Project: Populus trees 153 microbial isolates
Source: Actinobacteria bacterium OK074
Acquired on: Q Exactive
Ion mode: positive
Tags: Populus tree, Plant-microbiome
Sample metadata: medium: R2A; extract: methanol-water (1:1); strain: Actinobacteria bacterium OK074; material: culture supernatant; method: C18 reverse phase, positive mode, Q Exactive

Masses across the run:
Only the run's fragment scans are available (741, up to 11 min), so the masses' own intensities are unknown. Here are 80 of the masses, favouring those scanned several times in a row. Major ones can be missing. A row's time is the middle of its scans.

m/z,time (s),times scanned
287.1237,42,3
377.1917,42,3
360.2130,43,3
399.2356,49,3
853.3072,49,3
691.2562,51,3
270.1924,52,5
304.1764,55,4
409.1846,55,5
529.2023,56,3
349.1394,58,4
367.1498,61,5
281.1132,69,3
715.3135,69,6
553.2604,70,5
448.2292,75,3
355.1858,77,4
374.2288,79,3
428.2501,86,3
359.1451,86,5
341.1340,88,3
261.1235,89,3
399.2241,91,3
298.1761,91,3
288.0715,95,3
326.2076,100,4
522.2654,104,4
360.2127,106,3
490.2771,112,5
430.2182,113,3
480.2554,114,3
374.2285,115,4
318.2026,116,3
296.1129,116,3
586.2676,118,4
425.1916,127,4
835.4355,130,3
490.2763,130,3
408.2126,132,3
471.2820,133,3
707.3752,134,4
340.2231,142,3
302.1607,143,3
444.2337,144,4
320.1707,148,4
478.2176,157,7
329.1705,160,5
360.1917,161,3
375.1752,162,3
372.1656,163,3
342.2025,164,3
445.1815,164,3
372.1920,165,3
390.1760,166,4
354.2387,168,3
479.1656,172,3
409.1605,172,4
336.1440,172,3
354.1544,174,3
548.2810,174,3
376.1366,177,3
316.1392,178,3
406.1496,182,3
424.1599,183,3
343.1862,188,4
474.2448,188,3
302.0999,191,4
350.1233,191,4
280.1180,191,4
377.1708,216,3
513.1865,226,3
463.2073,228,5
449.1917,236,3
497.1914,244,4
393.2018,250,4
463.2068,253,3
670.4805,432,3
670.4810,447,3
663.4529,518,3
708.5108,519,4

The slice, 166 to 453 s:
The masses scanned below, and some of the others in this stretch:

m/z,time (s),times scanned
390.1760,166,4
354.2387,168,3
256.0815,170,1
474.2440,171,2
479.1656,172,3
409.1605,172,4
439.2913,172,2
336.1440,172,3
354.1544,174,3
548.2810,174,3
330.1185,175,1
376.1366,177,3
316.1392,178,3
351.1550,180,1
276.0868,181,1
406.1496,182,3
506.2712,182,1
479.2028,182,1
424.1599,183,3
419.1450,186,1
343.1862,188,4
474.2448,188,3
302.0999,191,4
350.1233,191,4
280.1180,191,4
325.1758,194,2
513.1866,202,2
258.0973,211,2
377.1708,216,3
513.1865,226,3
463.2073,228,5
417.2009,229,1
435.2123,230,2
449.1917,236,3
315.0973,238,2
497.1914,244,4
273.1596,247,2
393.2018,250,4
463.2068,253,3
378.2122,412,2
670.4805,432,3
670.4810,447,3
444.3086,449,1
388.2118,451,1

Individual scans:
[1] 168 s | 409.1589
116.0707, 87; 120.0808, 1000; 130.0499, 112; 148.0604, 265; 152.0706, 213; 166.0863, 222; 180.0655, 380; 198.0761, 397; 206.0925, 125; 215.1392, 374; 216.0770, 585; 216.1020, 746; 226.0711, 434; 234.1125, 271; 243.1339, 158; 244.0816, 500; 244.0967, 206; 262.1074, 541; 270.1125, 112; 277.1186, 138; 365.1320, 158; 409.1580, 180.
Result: The ion is C19H25N2O8+. (p = 1.00).
Fragment ions:
  116.0707 C5H10NO2+
  130.0499 C5H8NO3+
  148.0604 C5H10NO4+
  152.0706 C8H10NO2+
  166.0863 C9H12NO2+
  180.0655 C9H10NO3+
  198.0761 C9H12NO4+
  215.1392 C10H19N2O3+ loss of C9H6O5
  216.1020 C13H14NO2+ loss of C6H11NO6
  226.0711 C10H12NO5+ loss of C9H13NO3
  234.1125 C13H16NO3+ loss of C6H9NO5
  243.1339 C11H19N2O4+ loss of C8H6O4
  244.0816 C10H14NO6+ loss of C9H11NO2
  244.0967 C14H14NO3+ loss of C5H11NO5
  262.1074 C14H16NO4+ loss of C5H9NO4
  270.1125 C16H16NO3+ loss of C3H9NO5
  277.1186 C14H17N2O4+ loss of C5H8O4
  409.1580 C19H25N2O8+ (precursor)

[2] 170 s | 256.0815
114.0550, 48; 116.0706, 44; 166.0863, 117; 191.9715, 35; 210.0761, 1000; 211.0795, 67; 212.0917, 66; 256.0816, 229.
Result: The ion is C11H14NO6+. (p = 1.00).
Fragment ions:
  114.0550 C5H8NO2+ loss of C6H6O4
  116.0706 C5H10NO2+ loss of C6H4O4
  166.0863 C9H12NO2+ loss of C2H2O4
  210.0761 C10H12NO4+ loss of CH2O2
  212.0917 C10H14NO4+ loss of CO2
  256.0816 C11H14NO6+ (precursor)

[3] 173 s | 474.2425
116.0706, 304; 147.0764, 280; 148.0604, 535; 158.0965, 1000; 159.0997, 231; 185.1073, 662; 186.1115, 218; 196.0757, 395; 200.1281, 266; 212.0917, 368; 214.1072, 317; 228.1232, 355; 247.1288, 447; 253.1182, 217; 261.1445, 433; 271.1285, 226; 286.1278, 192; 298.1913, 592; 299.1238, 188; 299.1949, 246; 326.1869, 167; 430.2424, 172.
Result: C21H36N3O9+; most likely C21H35N3O9 as [M+H]+. No structure assigned. (p = 0.95).
Fragment ions:
  116.0706 C5H10NO2+
  147.0764 C5H11N2O3+
  148.0604 C5H10NO4+
  158.0965 C11H12N+
  185.1073 C12H13N2+
  196.0757 C13H10NO+
  200.1281 C10H18NO3+
  212.0917 C10H14NO4+
  214.1072 C10H16NO4+
  228.1232 C11H18NO4+
  247.1288 C10H19N2O5+
  253.1182 C12H17N2O4+
  261.1445 C11H21N2O5+
  271.1285 C12H19N2O5+
  286.1278 C13H20NO6+ loss of C8H16N2O3
  298.1913 C18H24N3O+
  299.1238 C13H19N2O6+ loss of C8H17NO3
  326.1869 C19H24N3O2+

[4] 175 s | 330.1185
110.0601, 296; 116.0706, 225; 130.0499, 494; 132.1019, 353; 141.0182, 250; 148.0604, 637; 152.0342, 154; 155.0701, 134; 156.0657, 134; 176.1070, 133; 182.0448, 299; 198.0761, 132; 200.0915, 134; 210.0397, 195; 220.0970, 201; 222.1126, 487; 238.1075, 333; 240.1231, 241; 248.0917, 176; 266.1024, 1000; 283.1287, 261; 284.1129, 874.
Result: C14H20NO8+; most likely C14H19NO8 as [M+H]+. No structure assigned. (p = 0.96).
Fragment ions:
  110.0601 C6H8NO+
  116.0706 C5H10NO2+
  130.0499 C5H8NO3+
  132.1019 C6H14NO2+ loss of C8H6O6
  141.0182 C6H5O4+ loss of C8H15NO4
  148.0604 C5H10NO4+ loss of C9H10O4
  152.0342 C7H6NO3+ loss of C7H14O5
  155.0701 C8H11O3+ loss of C6H9NO5
  156.0657 C7H10NO3+ loss of C7H10O5
  176.1070 C11H14NO+ loss of C3H6O7
  182.0448 C8H8NO4+ loss of C6H12O4
  198.0761 C9H12NO4+ loss of C5H8O4
  200.0915 C9H14NO4+ loss of C5H6O4
  210.0397 C9H8NO5+ loss of C5H12O3
  220.0970 C12H14NO3+ loss of C2H6O5
  222.1126 C12H16NO3+ loss of C2H4O5
  238.1075 C12H16NO4+ loss of C2H4O4
  240.1231 C12H18NO4+ loss of C2H2O4
  248.0917 C13H14NO4+
  266.1024 C13H16NO5+ loss of CH2O2 + H2O
  284.1129 C13H18NO6+ loss of CH2O2

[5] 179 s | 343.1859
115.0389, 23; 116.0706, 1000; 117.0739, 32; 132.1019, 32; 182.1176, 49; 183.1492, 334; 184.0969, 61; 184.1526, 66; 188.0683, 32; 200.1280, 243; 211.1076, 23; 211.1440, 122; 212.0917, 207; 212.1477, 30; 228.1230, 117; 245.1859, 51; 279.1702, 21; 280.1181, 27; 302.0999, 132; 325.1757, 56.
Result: C16H27N2O6+; most likely C16H26N2O6 as [M+H]+. No structure assigned. A better scan would help confirm this. (p = 0.84).
Fragment ions:
  116.0706 C5H10NO2+
  182.1176 C10H16NO2+ loss of C6H11NO4
  183.1492 C10H19N2O+ loss of C6H8O5
  184.0969 C9H14NO3+ loss of C7H13NO3
  200.1280 C10H18NO3+ loss of C6H9NO3
  211.1440 C11H19N2O2+ loss of C5H8O4
  212.0917 C10H14NO4+ loss of C6H13NO2
  228.1230 C11H18NO4+ loss of C5H9NO2
  245.1859 C12H25N2O3+ loss of C4H2O3
  325.1757 C16H25N2O5+ loss of H2O

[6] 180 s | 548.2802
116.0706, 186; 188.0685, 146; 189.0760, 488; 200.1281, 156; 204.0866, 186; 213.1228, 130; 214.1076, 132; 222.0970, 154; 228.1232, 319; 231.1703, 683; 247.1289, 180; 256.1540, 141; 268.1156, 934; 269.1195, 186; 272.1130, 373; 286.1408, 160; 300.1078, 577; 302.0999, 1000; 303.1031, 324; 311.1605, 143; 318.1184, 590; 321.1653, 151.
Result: Small ions: 116.0706 C5H10NO2+.

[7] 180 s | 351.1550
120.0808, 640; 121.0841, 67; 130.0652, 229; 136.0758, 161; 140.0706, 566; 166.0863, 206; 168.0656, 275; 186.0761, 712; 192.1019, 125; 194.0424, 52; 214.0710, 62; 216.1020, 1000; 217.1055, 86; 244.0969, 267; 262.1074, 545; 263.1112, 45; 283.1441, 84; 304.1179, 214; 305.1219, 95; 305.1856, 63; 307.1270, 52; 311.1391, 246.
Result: C17H23N2O6+; most likely C17H22N2O6 as [M+H]+. No structure assigned. (p = 0.96).
Fragment ions:
  130.0652 C9H8N+
  136.0758 C8H10NO+
  140.0706 C7H10NO2+
  166.0863 C9H12NO2+ loss of C8H11NO4
  168.0656 C8H10NO3+ loss of C9H13NO3
  186.0761 C8H12NO4+ loss of C9H11NO2
  192.1019 C11H14NO2+ loss of C6H9NO4
  214.0710 C9H12NO5+ loss of C8H11NO
  216.1020 C13H14NO2+ loss of C4H9NO4
  244.0969 C14H14NO3+ loss of C3H9NO3
  262.1074 C14H16NO4+ loss of C3H7NO2
  304.1179 C16H18NO5+ loss of CH5NO

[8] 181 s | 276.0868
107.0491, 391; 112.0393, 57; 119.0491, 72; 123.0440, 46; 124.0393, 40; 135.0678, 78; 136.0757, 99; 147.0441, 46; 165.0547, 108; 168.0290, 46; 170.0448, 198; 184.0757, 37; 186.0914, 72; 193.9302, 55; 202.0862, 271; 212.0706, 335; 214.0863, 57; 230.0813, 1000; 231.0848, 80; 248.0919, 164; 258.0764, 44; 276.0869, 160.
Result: The ion is C14H14NO5+. (p = 1.00).
Fragment ions:
  107.0491 C7H7O+ loss of C7H7NO4
  112.0393 C5H6NO2+ loss of C9H8O3
  119.0491 C8H7O+ loss of C6H7NO4
  123.0440 C7H7O2+ loss of C7H7NO3
  124.0393 C6H6NO2+ loss of C8H8O3
  136.0757 C8H10NO+ loss of C6H4O4
  147.0441 C9H7O2+ loss of C5H7NO3
  165.0547 C9H9O3+ loss of C5H5NO2
  168.0290 C7H6NO4+ loss of C7H8O
  170.0448 C7H8NO4+ loss of C7H6O
  186.0914 C12H12NO+ loss of C2H2O4
  202.0862 C12H12NO2+ loss of C2H2O3
  212.0706 C13H10NO2+ loss of CH2O2 + H2O
  214.0863 C13H12NO2+ loss of CH2O3
  230.0813 C13H12NO3+ loss of CH2O2
  248.0919 C13H14NO4+ loss of CO
  258.0764 C14H12NO4+ loss of H2O
  276.0869 C14H14NO5+ (precursor)

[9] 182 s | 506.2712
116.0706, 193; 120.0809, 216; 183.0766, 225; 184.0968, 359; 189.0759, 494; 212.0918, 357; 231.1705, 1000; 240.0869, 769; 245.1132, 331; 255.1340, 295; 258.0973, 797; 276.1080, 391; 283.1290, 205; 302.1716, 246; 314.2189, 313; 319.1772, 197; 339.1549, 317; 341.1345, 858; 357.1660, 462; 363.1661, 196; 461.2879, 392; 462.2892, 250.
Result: Small ions: 116.0706 C5H10NO2+.

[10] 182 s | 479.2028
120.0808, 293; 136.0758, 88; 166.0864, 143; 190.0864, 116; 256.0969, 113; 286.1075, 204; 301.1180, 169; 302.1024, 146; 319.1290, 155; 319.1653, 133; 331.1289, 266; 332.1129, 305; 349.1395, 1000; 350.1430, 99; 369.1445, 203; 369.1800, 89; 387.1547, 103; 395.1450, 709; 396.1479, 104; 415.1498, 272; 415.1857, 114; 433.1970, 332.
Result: C23H31N2O9+; most likely C23H30N2O9 as [M+H]+. No structure assigned. (p = 0.96).
Fragment ions:
  136.0758 C8H10NO+
  166.0864 C9H12NO2+
  190.0864 C11H12NO2+
  256.0969 C15H14NO3+
  286.1075 C16H16NO4+ loss of C7H15NO5
  301.1180 C16H17N2O4+ loss of C7H14O5
  302.1024 C16H16NO5+ loss of C7H15NO4
  319.1290 C16H19N2O5+ loss of C7H12O4
  319.1653 C17H23N2O4+ loss of C6H8O5
  331.1289 C17H19N2O5+ loss of C6H12O4
  332.1129 C17H18NO6+ loss of C6H13NO3
  349.1395 C17H21N2O6+ loss of C6H10O3
  369.1445 C20H21N2O5+
  369.1800 C21H25N2O4+ loss of C2H6O5
  387.1547 C20H23N2O6+ loss of C3H8O3
  395.1450 C18H23N2O8+ loss of C5H8O
  415.1498 C21H23N2O7+
  415.1857 C22H27N2O6+ loss of CH2O2 + H2O
  433.1970 C22H29N2O7+ loss of CH2O2

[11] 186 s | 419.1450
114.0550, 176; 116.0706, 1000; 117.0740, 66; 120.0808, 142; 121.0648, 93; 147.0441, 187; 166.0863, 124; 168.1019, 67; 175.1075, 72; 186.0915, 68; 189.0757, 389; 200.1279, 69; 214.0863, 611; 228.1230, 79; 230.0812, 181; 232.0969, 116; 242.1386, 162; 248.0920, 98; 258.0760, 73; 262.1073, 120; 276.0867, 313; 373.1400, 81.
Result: C20H23N2O8+ fits the precursor's mass; [M+H]+ of C20H22N2O8. Structure not assigned.
Fragment ions:
  114.0550 C5H8NO2+
  116.0706 C5H10NO2+
  121.0648 C8H9O+
  147.0441 C9H7O2+
  166.0863 C9H12NO2+
  168.1019 C9H14NO2+
  175.1075 C7H15N2O3+
  186.0915 C12H12NO+
  189.0757 C8H13O5+
  200.1279 C10H18NO3+
  214.0863 C13H12NO2+
  228.1230 C11H18NO4+ loss of C9H5NO4
  230.0812 C13H12NO3+ loss of C7H11NO5
  232.0969 C13H14NO3+ loss of C7H9NO5
  248.0920 C13H14NO4+ loss of C7H9NO4
  258.0760 C14H12NO4+ loss of C6H11NO4
  262.1073 C14H16NO4+ loss of C6H7NO4
  276.0867 C14H14NO5+ loss of C6H9NO3
  373.1400 C19H21N2O6+ loss of CH2O2

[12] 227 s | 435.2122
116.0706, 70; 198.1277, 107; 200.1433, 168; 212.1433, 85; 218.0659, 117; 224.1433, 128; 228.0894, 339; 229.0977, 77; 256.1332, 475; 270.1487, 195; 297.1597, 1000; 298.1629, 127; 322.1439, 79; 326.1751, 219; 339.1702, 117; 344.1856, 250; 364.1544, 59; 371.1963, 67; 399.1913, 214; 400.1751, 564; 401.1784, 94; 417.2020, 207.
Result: C22H31N2O7+; most likely C22H30N2O7 as [M+H]+. No structure assigned. (p = 0.82).
Fragment ions:
  116.0706 C5H10NO2+
  198.1277 C14H16N+
  200.1433 C14H18N+
  212.1433 C15H18N+
  218.0659 C8H12NO6+
  224.1433 C16H18N+
  228.0894 C13H12N2O2+•
  229.0977 C13H13N2O2+
  256.1332 C16H18NO2+ loss of C6H13NO5
  270.1487 C17H20NO2+ loss of C5H11NO5
  297.1597 C18H21N2O2+ loss of C4H10O5
  322.1439 C20H20NO3+
  326.1751 C20H24NO3+ loss of C2H7NO4
  339.1702 C20H23N2O3+
  344.1856 C20H26NO4+ loss of C2H5NO3
  364.1544 C22H22NO4+
  371.1963 C21H27N2O4+ loss of CH2O2 + H2O
  399.1913 C22H27N2O5+ loss of 2 H2O
  400.1751 C22H26NO6+ loss of H2O + NH3
  417.2020 C22H29N2O6+ loss of H2O

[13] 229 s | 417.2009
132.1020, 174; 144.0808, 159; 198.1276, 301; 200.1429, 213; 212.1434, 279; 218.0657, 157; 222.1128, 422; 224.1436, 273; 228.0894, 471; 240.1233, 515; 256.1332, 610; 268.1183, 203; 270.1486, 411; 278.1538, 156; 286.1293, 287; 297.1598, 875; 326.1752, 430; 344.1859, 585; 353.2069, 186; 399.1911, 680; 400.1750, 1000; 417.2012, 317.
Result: Appears at about the same time as scan 12, and together they fit one molecule, C22H30N2O7, as [M+H]+ there and [M+H-H2O]+ here. So this ion is probably C22H29N2O6+.
Fragment ions:
  132.1020 C6H14NO2+
  144.0808 C10H10N+
  198.1276 C14H16N+
  200.1429 C14H18N+
  212.1434 C15H18N+
  218.0657 C8H12NO6+ loss of C14H17N
  222.1128 C12H16NO3+ loss of C10H13NO3
  224.1436 C16H18N+ loss of C6H11NO6
  228.0894 C13H12N2O2+•
  240.1233 C12H18NO4+ loss of C10H11NO2
  256.1332 C16H18NO2+ loss of C6H11NO4
  268.1183 C13H18NO5+ loss of C9H11NO
  270.1486 C17H20NO2+ loss of C5H9NO4
  278.1538 C19H20NO+ loss of C3H9NO5
  286.1293 C13H20NO6+ loss of C9H9N
  297.1598 C18H21N2O2+ loss of C4H8O4
  326.1752 C20H24NO3+ loss of C2H5NO3
  344.1859 C20H26NO4+ loss of C2H3NO2
  399.1911 C22H27N2O5+ loss of H2O
  400.1750 C22H26NO6+ loss of NH3
  417.2012 C22H29N2O6+ (precursor)

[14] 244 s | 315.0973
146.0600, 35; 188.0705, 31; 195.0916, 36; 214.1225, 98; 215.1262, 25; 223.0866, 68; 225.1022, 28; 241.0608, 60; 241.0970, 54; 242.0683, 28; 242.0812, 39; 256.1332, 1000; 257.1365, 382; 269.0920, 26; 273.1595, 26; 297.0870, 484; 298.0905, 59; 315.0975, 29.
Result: The ion is C16H15N2O5+. A better scan would help confirm this. Much of the strong signal is not assigned to this ion.

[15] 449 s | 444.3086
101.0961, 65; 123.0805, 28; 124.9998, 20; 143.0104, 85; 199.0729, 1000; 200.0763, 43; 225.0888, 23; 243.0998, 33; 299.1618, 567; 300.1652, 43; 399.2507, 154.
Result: C20H47NO7P+; most likely C20H43O7P as [M+NH4]+. No structure assigned. (p = 0.83).
Chance of each structure for C20H43O7P [M+NH4]+:
  CCCCCCOCCOP(=O)(OCCOCCCC)OCCOCCCC (in silico) 0.10
  none of these 0.90
Fragment ions:
  101.0961 C6H13O+
  143.0104 C2H8O5P+
  199.0729 C6H16O5P+
  299.1618 C12H28O6P+ loss of C8H19NO
  399.2507 C18H40O7P+ loss of C2H7N

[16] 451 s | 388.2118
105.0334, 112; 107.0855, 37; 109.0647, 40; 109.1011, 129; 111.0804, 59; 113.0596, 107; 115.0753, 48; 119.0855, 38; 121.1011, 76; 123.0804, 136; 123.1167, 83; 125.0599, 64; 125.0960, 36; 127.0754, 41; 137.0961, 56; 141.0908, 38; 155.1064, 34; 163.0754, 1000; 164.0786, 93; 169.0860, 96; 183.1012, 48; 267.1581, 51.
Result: Best ion formula, uncertain: C22H30NO5+. (p = 0.81).
Fragment ions:
  105.0334 C7H5O+
  109.0647 C7H9O+
  109.1011 C8H13+
  111.0804 C7H11O+
  113.0596 C6H9O2+
  115.0753 C6H11O2+
  121.1011 C9H13+
  123.0804 C8H11O+
  123.1167 C9H15+
  125.0599 C7H9O2+
  127.0754 C7H11O2+
  137.0961 C9H13O+
  163.0754 C10H11O2+
  169.0860 C9H13O3+
  183.1012 C10H15O3+
  267.1581 C15H23O4+ loss of C7H7NO

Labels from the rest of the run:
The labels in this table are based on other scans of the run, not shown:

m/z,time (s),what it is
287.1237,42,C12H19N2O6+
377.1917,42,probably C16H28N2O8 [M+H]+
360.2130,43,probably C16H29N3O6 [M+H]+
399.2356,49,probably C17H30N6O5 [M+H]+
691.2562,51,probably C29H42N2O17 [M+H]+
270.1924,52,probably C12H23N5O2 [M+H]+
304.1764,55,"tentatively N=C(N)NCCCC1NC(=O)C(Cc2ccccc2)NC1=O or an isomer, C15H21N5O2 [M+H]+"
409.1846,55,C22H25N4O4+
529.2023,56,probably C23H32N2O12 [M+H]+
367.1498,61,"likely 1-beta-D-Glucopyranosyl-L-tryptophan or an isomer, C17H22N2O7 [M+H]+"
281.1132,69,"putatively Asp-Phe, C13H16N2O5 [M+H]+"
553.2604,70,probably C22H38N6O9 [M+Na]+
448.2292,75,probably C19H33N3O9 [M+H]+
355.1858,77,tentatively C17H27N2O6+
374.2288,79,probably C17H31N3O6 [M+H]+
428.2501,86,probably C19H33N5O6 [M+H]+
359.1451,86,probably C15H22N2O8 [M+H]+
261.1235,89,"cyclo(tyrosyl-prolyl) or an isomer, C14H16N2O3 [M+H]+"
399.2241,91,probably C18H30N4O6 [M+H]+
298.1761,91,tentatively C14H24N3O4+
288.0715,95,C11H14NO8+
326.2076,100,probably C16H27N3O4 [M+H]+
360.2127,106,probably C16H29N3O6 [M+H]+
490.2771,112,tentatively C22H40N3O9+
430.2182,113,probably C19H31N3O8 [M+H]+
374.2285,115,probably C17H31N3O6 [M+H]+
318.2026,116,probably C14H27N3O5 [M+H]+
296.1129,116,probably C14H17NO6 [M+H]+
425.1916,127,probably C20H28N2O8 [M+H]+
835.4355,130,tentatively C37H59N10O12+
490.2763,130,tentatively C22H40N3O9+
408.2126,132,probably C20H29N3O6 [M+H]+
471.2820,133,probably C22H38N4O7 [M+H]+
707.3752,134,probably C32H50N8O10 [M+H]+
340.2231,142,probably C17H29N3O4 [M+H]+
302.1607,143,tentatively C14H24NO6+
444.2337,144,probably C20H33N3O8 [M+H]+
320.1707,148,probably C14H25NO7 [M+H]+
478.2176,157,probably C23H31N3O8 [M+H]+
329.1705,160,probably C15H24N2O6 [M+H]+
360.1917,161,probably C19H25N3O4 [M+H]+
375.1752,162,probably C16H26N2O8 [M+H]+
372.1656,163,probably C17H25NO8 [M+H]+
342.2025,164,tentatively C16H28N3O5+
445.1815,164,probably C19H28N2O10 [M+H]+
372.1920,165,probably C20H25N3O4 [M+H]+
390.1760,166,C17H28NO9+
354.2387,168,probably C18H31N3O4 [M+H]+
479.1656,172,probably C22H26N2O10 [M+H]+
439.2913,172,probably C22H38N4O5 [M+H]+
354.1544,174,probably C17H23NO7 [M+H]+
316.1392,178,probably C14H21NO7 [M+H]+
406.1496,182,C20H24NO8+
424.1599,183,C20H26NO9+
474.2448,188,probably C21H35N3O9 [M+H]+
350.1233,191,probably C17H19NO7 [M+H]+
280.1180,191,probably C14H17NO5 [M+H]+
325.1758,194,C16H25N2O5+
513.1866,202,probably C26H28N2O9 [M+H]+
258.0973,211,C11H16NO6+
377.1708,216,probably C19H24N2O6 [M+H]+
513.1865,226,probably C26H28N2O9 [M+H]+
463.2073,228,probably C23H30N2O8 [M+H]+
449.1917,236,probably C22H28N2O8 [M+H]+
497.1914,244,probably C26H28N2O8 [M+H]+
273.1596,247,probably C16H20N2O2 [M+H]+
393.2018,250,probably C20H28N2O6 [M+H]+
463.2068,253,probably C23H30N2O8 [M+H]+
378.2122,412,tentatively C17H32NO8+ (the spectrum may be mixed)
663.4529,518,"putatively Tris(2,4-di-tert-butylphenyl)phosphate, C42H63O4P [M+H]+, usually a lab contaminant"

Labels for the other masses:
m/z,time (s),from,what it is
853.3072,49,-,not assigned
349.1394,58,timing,probably [M+H-H2O]+ of the molecule that gives 367.1498 (likely 1-beta-D-Glucopyranosyl-L-tryptophan or an isomer)
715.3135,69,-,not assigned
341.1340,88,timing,probably [M+H-H2O]+ of the molecule that gives 359.1451 (C15H22N2O8)
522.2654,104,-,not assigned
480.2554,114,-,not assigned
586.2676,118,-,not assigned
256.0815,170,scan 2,C11H14NO6+
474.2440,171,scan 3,probably C21H35N3O9 [M+H]+
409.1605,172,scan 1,C19H25N2O8+
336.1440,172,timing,probably [M+H-H2O]+ of the molecule that gives 354.1544 (C17H23NO7)
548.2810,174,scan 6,not assigned
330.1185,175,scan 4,probably C14H19NO8 [M+H]+
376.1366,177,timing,probably [M+Na]+ of the molecule that gives 354.1544 (C17H23NO7)
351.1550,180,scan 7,probably C17H22N2O6 [M+H]+
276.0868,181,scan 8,C14H14NO5+
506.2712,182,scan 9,not assigned
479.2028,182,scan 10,probably C23H30N2O9 [M+H]+
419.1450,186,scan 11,probably C20H22N2O8 [M+H]+
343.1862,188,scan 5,probably C16H26N2O6 [M+H]+
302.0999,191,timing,probably [M+Na]+ of the molecule that gives 280.1180 (C14H17NO5)
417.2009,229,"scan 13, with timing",probably [M+H-H2O]+ of the molecule that gives 435.2123 (C22H30N2O7)
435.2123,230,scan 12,probably C22H30N2O7 [M+H]+
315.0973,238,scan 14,probably C16H15N2O5+ (the spectrum may be mixed)
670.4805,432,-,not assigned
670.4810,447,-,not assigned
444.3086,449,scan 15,probably C20H43O7P [M+NH4]+
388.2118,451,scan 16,tentatively C22H30NO5+
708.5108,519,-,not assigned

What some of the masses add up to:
- At 61 s, 2 masses probably come from one molecule, likely 1-beta-D-Glucopyranosyl-L-tryptophan or an isomer (C17H22N2O7): 367.1498 [M+H]+ and 349.1394 [M+H-H2O]+.
- At 86 s, 2 masses probably come from one molecule, C15H22N2O8: 359.1451 [M+H]+ and 341.1340 [M+H-H2O]+.
- At 174 s, 3 masses probably come from one molecule, C17H23NO7: 354.1544 [M+H]+, 376.1366 [M+Na]+ and 336.1440 [M+H-H2O]+.
- At 191 s, 2 masses probably come from one molecule, C14H17NO5: 280.1180 [M+H]+ and 302.0999 [M+Na]+.
- At 230 s, 2 masses probably come from one molecule, C22H30N2O7: 435.2123 [M+H]+ and 417.2009 [M+H-H2O]+.